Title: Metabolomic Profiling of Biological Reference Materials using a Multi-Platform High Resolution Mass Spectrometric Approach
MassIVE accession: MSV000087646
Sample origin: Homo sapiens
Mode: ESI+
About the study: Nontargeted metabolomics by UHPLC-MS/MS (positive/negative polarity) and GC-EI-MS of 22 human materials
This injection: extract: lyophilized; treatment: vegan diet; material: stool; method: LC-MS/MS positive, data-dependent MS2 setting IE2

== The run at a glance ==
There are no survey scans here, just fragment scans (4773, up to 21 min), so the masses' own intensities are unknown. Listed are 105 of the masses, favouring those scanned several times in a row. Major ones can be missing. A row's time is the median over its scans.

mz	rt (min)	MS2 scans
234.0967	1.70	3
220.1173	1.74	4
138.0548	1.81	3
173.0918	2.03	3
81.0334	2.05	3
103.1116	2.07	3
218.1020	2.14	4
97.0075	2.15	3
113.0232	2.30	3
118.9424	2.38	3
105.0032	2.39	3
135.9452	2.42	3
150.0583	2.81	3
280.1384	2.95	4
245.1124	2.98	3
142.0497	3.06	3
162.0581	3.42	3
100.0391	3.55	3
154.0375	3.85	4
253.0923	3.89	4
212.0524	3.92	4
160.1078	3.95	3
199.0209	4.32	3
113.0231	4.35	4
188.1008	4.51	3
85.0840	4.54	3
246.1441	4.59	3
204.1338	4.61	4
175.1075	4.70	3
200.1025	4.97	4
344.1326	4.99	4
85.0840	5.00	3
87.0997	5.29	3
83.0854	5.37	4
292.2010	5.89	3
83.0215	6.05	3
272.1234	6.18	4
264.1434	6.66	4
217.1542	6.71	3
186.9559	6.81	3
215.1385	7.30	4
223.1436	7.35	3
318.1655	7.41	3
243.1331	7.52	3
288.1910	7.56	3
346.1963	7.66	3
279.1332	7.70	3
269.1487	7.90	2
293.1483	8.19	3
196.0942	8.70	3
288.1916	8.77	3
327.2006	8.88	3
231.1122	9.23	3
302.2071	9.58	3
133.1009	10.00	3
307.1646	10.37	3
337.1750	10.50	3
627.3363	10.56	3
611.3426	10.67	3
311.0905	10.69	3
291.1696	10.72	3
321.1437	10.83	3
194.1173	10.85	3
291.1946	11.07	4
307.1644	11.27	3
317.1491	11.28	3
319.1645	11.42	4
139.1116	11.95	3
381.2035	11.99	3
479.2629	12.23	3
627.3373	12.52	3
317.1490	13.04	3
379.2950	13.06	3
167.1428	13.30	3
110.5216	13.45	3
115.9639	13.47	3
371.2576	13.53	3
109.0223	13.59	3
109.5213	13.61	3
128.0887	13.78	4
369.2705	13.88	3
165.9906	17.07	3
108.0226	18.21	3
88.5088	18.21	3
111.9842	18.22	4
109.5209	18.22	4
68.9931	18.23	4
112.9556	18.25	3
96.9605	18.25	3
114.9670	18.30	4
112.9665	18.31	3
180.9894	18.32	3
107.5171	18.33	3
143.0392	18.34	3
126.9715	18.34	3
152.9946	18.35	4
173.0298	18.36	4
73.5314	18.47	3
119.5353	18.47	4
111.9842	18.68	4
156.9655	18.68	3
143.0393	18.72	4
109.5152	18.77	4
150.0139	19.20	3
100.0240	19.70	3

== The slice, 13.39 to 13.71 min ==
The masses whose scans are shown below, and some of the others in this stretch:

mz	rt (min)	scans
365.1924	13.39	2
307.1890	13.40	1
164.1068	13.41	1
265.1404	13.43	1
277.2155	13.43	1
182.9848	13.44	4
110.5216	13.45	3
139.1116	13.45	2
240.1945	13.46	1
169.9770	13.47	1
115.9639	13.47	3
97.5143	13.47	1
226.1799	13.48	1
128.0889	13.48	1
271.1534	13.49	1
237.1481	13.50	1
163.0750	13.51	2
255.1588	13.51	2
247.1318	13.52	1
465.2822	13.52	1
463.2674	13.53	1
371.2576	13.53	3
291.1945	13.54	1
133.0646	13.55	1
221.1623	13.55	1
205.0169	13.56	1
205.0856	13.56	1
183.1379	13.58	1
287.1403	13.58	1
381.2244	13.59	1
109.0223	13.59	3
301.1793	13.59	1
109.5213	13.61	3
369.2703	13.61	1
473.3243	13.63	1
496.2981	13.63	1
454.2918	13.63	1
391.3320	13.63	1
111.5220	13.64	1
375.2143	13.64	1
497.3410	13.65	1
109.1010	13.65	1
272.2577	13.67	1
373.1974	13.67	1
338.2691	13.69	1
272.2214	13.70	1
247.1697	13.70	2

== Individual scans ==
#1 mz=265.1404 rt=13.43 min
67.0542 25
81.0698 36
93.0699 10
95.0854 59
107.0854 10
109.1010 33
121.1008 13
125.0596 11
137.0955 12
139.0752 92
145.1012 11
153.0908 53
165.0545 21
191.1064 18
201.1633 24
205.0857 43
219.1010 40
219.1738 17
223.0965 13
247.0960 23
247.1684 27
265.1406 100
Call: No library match. Formula: undetermined. Low-mass fragments fit 137.0955 C9H13O+, 125.0596 C7H9O2+, 121.1008 C9H13+, 109.1010 C8H13+, 107.0854 C8H11+, 95.0854 C7H11+, 93.0699 C7H9+, 81.0698 C6H9+, 67.0542 C5H7+.

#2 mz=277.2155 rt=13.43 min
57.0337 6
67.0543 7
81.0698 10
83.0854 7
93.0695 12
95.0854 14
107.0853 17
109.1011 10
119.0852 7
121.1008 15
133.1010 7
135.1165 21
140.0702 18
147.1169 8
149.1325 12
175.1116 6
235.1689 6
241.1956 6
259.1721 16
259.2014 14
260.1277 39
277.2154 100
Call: Composition C18H29O2+; not identified further.
Annotated peaks:
m/z 277.2154 C18H29O2+ (precursor)
m/z 241.1956 C18H25+ (2 H2O lost)
m/z 235.1689 C15H23O2+ (C3H6 lost)
m/z 175.1116 C12H15O+
m/z 149.1325 C11H17+
m/z 147.1169 C11H15+
m/z 135.1165 C10H15+
m/z 133.1010 C10H13+
m/z 121.1008 C9H13+
m/z 119.0852 C9H11+
m/z 109.1011 C8H13+
m/z 107.0853 C8H11+
m/z 95.0854 C7H11+
m/z 93.0695 C7H9+
m/z 83.0854 C6H11+
m/z 81.0698 C6H9+
m/z 67.0543 C5H7+
m/z 57.0337 C3H5O+

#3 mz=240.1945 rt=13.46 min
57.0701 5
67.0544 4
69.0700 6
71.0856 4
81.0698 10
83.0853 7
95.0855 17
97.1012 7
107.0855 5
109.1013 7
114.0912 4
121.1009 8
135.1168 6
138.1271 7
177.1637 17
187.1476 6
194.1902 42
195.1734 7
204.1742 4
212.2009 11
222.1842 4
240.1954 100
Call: Composition C14H26NO2+; not identified further.
Annotated peaks:
m/z 240.1954 C14H26NO2+ (precursor)
m/z 222.1842 C14H24NO+ (H2O lost)
m/z 212.2009 C13H26NO+ (CO lost)
m/z 204.1742 C14H22N+ (2 H2O lost)
m/z 195.1734 C13H23O+ (CH3NO lost)
m/z 194.1902 C13H24N+ (CH2O2 lost)
m/z 187.1476 C14H19+ (2 H2O + NH3 lost)
m/z 177.1637 C13H21+ (CH5NO2 lost)
m/z 138.1271 C9H16N+
m/z 135.1168 C10H15+
m/z 121.1009 C9H13+
m/z 114.0912 C6H12NO+
m/z 109.1013 C8H13+
m/z 107.0855 C8H11+
m/z 97.1012 C7H13+
m/z 95.0855 C7H11+
m/z 83.0853 C6H11+
m/z 81.0698 C6H9+
m/z 71.0856 C5H11+
m/z 69.0700 C5H9+
m/z 67.0544 C5H7+
m/z 57.0701 C4H9+
Ranked candidates:
14-amino-14-oxotetradecanoic acid, NC(=O)CCCCCCCCCCCCC(=O)O as [M+H-H2O]+ (in silico) (11%)
azacyclopentadecane-2,15-dione, O=C1CCCCCCCCCCCCC(=O)N1 as [M+H]+ (9%)
13-cyanotridecanoic acid, N#CCCCCCCCCCCCCC(=O)O as [M+H]+ (5%)
none of these (75%)

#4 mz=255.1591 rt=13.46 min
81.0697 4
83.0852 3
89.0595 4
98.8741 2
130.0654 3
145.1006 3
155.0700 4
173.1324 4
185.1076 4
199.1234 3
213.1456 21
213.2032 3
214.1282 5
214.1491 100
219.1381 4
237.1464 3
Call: Tentative composition C14H23O4+. This scan alone may not settle the call. Some main peaks are unassigned, so the spectrum may be mixed.

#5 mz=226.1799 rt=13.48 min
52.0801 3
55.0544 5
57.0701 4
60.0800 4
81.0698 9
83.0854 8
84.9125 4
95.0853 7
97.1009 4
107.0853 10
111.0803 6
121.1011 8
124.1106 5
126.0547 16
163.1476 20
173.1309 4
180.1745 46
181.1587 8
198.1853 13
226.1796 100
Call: Composition C13H24NO2+; not identified further.
Annotated peaks:
m/z 226.1796 C13H24NO2+ (precursor)
m/z 198.1853 C12H24NO+ (CO lost)
m/z 181.1587 C12H21O+ (CH3NO lost)
m/z 180.1745 C12H22N+ (CH2O2 lost)
m/z 163.1476 C12H19+ (CH5NO2 lost)
m/z 126.0547 C6H8NO2+
m/z 121.1011 C9H13+
m/z 111.0803 C7H11O+
m/z 107.0853 C8H11+
m/z 97.1009 C7H13+
m/z 95.0853 C7H11+
m/z 83.0854 C6H11+
m/z 81.0698 C6H9+
m/z 60.0800 C3H10N+
m/z 57.0701 C4H9+
m/z 55.0544 C4H7+

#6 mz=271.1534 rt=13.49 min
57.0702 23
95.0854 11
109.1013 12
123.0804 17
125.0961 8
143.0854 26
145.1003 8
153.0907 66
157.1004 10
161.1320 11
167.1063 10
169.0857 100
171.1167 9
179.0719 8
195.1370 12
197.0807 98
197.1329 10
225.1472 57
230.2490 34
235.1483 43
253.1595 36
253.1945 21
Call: C14H23O5+; most likely C14H22O5 as [M+H]+. No structure assigned.
Annotated peaks:
m/z 225.1472 C13H21O3+ (CH2O2 lost)
m/z 197.0807 C10H13O4+ (C4H10O lost)
m/z 195.1370 C12H19O2+ (C2H4O3 lost)
m/z 171.1167 C13H15+
m/z 169.0857 C9H13O3+
m/z 167.1063 C10H15O2+
m/z 161.1320 C12H17+
m/z 157.1004 C12H13+
m/z 153.0907 C9H13O2+
m/z 145.1003 C11H13+
m/z 143.0854 C11H11+
m/z 125.0961 C8H13O+
m/z 123.0804 C8H11O+
m/z 109.1013 C8H13+
m/z 95.0854 C7H11+
m/z 57.0702 C4H9+

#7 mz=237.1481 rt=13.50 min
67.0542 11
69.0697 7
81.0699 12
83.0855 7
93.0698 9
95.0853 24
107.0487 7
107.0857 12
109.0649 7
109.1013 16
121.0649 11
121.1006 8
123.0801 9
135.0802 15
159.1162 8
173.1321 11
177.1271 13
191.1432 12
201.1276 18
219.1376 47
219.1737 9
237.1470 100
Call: Composition C14H21O3+; not identified further.
Annotated peaks:
m/z 237.1470 C14H21O3+ (precursor)
m/z 219.1376 C14H19O2+ (H2O lost)
m/z 201.1276 C14H17O+ (2 H2O lost)
m/z 191.1432 C13H19O+ (CH2O2 lost)
m/z 177.1271 C12H17O+ (C2H4O2 lost)
m/z 173.1321 C13H17+ (CH2O2 + H2O lost)
m/z 159.1162 C12H15+ (C2H6O3 lost)
m/z 135.0802 C9H11O+
m/z 123.0801 C8H11O+
m/z 121.1006 C9H13+
m/z 121.0649 C8H9O+
m/z 109.1013 C8H13+
m/z 109.0649 C7H9O+
m/z 107.0857 C8H11+
m/z 107.0487 C7H7O+
m/z 95.0853 C7H11+
m/z 93.0698 C7H9+
m/z 83.0855 C6H11+
m/z 81.0699 C6H9+
m/z 69.0697 C5H9+
m/z 67.0542 C5H7+

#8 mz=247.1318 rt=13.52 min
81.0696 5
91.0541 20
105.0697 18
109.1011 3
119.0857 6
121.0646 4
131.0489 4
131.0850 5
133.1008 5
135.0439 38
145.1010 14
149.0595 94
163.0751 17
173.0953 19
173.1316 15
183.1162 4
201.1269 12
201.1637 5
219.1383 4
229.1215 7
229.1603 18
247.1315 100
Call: Composition C15H19O3+; not identified further.
Annotated peaks:
m/z 247.1315 C15H19O3+ (precursor)
m/z 229.1215 C15H17O2+ (H2O lost)
m/z 219.1383 C14H19O2+ (CO lost)
m/z 201.1269 C14H17O+ (CH2O2 lost)
m/z 183.1162 C14H15+ (CH2O2 + H2O lost)
m/z 173.1316 C13H17+ (C2H2O3 lost)
m/z 173.0953 C12H13O+ (C3H6O2 lost)
m/z 163.0751 C10H11O2+ (C5H8O lost)
m/z 149.0595 C9H9O2+ (C6H10O lost)
m/z 145.1010 C11H13+
m/z 135.0439 C8H7O2+
m/z 133.1008 C10H13+
m/z 131.0850 C10H11+
m/z 119.0857 C9H11+
m/z 105.0697 C8H9+
m/z 91.0541 C7H7+
m/z 81.0696 C6H9+

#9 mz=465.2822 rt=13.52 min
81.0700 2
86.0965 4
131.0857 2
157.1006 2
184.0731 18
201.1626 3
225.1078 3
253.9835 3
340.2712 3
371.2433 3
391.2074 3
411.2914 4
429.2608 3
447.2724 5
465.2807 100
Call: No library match. Formula: undetermined. Neutral losses: H2O to 447.2724, 2 H2O to 429.2608. Low-mass fragments fit 157.1006 C12H13+, 131.0857 C10H11+, 86.0965 C5H12N+, 81.0700 C6H9+.

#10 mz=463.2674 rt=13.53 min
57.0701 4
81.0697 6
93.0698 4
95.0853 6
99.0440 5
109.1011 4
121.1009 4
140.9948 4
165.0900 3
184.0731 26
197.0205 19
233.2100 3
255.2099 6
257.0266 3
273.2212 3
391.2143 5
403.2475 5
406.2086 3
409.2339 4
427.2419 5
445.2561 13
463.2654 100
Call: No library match. Tentative formulas, best first: C25H36N4NaO3+, score 0.11. Neutral losses: H2O to 445.2561, C2H4O2 to 403.2475. Low-mass fragments fit 121.1009 C9H13+, 109.1011 C8H13+, 99.0440 C5H7O2+, 95.0853 C7H11+, 93.0698 C7H9+, 81.0697 C6H9+, 57.0701 C4H9+.

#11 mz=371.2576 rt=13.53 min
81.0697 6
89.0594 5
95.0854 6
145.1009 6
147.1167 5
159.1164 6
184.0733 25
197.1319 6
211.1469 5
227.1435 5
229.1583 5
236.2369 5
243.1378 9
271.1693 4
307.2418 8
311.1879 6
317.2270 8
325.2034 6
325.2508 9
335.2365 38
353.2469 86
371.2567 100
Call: Level 3: related to the [M+H-H2O]+ ion of Deoxycholic acid, CC(CCC(=O)O)C1CCC2C3CCC4CC(O)CCC4(C)C3CC(O)C12C, with -H4 (-4.0313 Da). Ion formula C24H35O3+. The formula is firmer than the structure.
Annotated peaks:
m/z 371.2567 C24H35O3+ (precursor)
m/z 353.2469 C24H33O2+ (H2O lost)
m/z 335.2365 C24H31O+ (2 H2O lost)
m/z 317.2270 C24H29+ (3 H2O lost)
m/z 307.2418 C23H31+ (CH2O2 + H2O lost)
m/z 271.1693 C18H23O2+
m/z 243.1378 C16H19O2+
m/z 229.1583 C16H21O+
m/z 211.1469 C16H19+
m/z 197.1319 C15H17+
m/z 159.1164 C12H15+
m/z 147.1167 C11H15+
m/z 145.1009 C11H13+
m/z 95.0854 C7H11+
m/z 81.0697 C6H9+

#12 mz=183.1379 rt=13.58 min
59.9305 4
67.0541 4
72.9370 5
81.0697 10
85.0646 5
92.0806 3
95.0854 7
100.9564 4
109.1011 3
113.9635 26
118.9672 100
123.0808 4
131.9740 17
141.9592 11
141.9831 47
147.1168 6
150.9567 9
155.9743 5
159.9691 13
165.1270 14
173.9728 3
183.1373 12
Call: C11H19O2+; most likely C11H18O2 as [M+H]+. No structure assigned. Some main peaks are unassigned, so the spectrum may be mixed.

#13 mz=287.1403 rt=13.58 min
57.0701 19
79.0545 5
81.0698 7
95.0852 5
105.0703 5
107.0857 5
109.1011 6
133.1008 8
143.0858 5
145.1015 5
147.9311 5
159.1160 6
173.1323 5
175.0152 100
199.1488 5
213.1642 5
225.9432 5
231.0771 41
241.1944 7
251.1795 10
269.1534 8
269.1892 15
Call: C14H24O4P+; most likely C14H23O4P as [M+H]+. No structure assigned. This scan alone may not settle the call.
Annotated peaks:
m/z 231.0771 C10H16O4P+ (C4H8 lost)
m/z 175.0152 C6H8O4P+
m/z 173.1323 C13H17+
m/z 159.1160 C12H15+
m/z 145.1015 C11H13+
m/z 143.0858 C11H11+
m/z 133.1008 C10H13+
m/z 109.1011 C8H13+
m/z 107.0857 C8H11+
m/z 105.0703 C8H9+
m/z 95.0852 C7H11+
m/z 81.0698 C6H9+
m/z 79.0545 C6H7+
m/z 57.0701 C4H9+

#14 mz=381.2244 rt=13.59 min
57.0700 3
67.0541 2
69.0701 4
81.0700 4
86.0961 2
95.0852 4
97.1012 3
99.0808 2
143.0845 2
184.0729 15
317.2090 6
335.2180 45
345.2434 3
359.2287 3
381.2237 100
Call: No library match. Tentative formulas, best first: C19H34NaO6+, score 0.35. Neutral losses: CH2O2 + H2O to 317.2090. Low-mass fragments fit 99.0808 C6H11O+, 97.1012 C7H13+, 95.0852 C7H11+, 86.0961 C5H12N+, 81.0700 C6H9+, 69.0701 C5H9+, 67.0541 C5H7+, 57.0700 C4H9+.

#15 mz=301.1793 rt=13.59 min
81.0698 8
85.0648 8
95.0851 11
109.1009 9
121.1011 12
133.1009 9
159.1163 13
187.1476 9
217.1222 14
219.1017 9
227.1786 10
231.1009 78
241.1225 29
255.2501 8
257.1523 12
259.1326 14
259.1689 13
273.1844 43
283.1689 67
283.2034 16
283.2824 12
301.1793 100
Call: Composition C19H25O3+; not identified further.
Annotated peaks:
m/z 301.1793 C19H25O3+ (precursor)
m/z 283.1689 C19H23O2+ (H2O lost)
m/z 273.1844 C18H25O2+ (CO lost)
m/z 259.1689 C17H23O2+ (C2H2O lost)
m/z 259.1326 C16H19O3+ (C3H6 lost)
m/z 257.1523 C17H21O2+ (C2H4O lost)
m/z 241.1225 C16H17O2+ (C3H8O lost)
m/z 231.1009 C14H15O3+ (C5H10 lost)
m/z 227.1786 C17H23+ (C2H2O3 lost)
m/z 219.1017 C13H15O3+ (C6H10 lost)
m/z 217.1222 C14H17O2+ (C5H8O lost)
m/z 187.1476 C14H19+
m/z 159.1163 C12H15+
m/z 133.1009 C10H13+
m/z 121.1011 C9H13+
m/z 109.1009 C8H13+
m/z 95.0851 C7H11+
m/z 85.0648 C5H9O+
m/z 81.0698 C6H9+

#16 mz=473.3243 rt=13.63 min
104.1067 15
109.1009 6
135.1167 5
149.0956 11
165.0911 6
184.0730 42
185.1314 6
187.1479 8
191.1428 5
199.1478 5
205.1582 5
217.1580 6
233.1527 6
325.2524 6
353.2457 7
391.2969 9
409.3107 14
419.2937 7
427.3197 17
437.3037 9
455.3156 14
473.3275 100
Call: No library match. Formula: undetermined. Neutral losses: 2 H2O to 437.3037, CH2O2 to 427.3197, 3 H2O to 419.2937. Low-mass fragments fit 165.0911 C10H13O2+, 149.0956 C10H13O+, 135.1167 C10H15+, 109.1009 C8H13+, 104.1067 C5H14NO+.

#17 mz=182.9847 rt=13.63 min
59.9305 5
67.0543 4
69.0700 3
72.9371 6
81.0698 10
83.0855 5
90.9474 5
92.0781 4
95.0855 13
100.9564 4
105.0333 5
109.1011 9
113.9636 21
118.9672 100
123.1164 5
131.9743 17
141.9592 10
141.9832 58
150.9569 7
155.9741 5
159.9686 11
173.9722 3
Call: Likely inorganic or metal-containing ion.

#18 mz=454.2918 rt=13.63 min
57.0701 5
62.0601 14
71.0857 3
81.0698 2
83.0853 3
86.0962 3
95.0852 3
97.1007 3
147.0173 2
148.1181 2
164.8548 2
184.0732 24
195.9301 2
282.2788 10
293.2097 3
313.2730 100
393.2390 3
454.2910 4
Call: Composition C21H45NO7P+; not identified further.
Annotated peaks:
m/z 454.2910 C21H45NO7P+ (precursor)
m/z 313.2730 C19H37O3+
m/z 282.2788 C18H36NO+
m/z 184.0732 C5H15NO4P+
m/z 62.0601 C2H8NO+
m/z 57.0701 C4H9+

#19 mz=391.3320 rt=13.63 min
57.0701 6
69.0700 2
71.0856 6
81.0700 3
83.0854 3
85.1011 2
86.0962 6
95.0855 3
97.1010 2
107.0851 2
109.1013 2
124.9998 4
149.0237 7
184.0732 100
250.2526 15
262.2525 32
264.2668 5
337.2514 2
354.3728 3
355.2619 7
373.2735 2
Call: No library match. Formula: undetermined. Low-mass fragments fit 86.0962 C5H12N+, 71.0856 C5H11+, 57.0701 C4H9+.

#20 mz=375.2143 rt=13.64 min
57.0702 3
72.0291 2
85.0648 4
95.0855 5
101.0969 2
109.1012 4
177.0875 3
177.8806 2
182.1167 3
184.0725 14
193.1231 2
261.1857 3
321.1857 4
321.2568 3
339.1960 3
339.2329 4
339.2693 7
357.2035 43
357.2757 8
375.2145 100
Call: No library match. Formula: undetermined. Neutral losses: H2O to 357.2035. Low-mass fragments fit 109.1012 C8H13+, 95.0855 C7H11+, 85.0648 C5H9O+, 57.0702 C4H9+.

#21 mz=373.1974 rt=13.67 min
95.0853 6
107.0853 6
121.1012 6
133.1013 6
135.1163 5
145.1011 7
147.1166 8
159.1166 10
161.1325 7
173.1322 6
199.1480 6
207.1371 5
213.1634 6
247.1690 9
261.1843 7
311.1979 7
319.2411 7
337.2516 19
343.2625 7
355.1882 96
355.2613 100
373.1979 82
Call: C20H30NaO5+; most likely C20H30O5 as [M+Na]+. No structure assigned.

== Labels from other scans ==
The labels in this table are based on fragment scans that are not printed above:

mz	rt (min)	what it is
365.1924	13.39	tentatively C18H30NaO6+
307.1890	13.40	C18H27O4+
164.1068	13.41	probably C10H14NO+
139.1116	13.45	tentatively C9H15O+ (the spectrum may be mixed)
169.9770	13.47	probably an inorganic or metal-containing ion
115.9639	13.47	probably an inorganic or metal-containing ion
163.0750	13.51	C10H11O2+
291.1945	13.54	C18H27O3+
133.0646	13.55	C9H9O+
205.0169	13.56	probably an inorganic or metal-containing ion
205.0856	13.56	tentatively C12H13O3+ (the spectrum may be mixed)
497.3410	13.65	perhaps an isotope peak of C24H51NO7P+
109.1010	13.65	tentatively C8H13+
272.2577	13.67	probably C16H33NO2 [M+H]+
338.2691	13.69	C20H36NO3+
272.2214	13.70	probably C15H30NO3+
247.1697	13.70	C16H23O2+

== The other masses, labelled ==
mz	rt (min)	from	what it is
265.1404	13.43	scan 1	unknown
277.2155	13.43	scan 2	C18H29O2+
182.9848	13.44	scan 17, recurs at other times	probably an inorganic or metal-containing ion (perhaps background, or a peak's tail)
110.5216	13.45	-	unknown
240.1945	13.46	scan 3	C14H26NO2+
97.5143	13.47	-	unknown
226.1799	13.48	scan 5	C13H24NO2+
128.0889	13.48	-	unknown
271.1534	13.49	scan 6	probably C14H22O5 [M+H]+
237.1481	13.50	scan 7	C14H21O3+
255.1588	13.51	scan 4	tentatively C14H23O4+ (the spectrum may be mixed)
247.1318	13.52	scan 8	C15H19O3+
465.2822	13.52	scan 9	unknown
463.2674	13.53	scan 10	unknown
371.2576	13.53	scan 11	C24H35O3+
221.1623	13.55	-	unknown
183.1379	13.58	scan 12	probably C11H18O2 [M+H]+ (the spectrum may be mixed)
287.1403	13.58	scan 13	probably C14H23O4P [M+H]+
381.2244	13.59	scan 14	unknown
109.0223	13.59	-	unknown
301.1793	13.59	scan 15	C19H25O3+
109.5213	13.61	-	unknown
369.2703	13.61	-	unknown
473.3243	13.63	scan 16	unknown
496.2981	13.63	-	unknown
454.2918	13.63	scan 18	C21H45NO7P+
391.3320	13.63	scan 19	unknown
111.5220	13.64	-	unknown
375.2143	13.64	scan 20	unknown
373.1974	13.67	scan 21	probably C20H30O5 [M+Na]+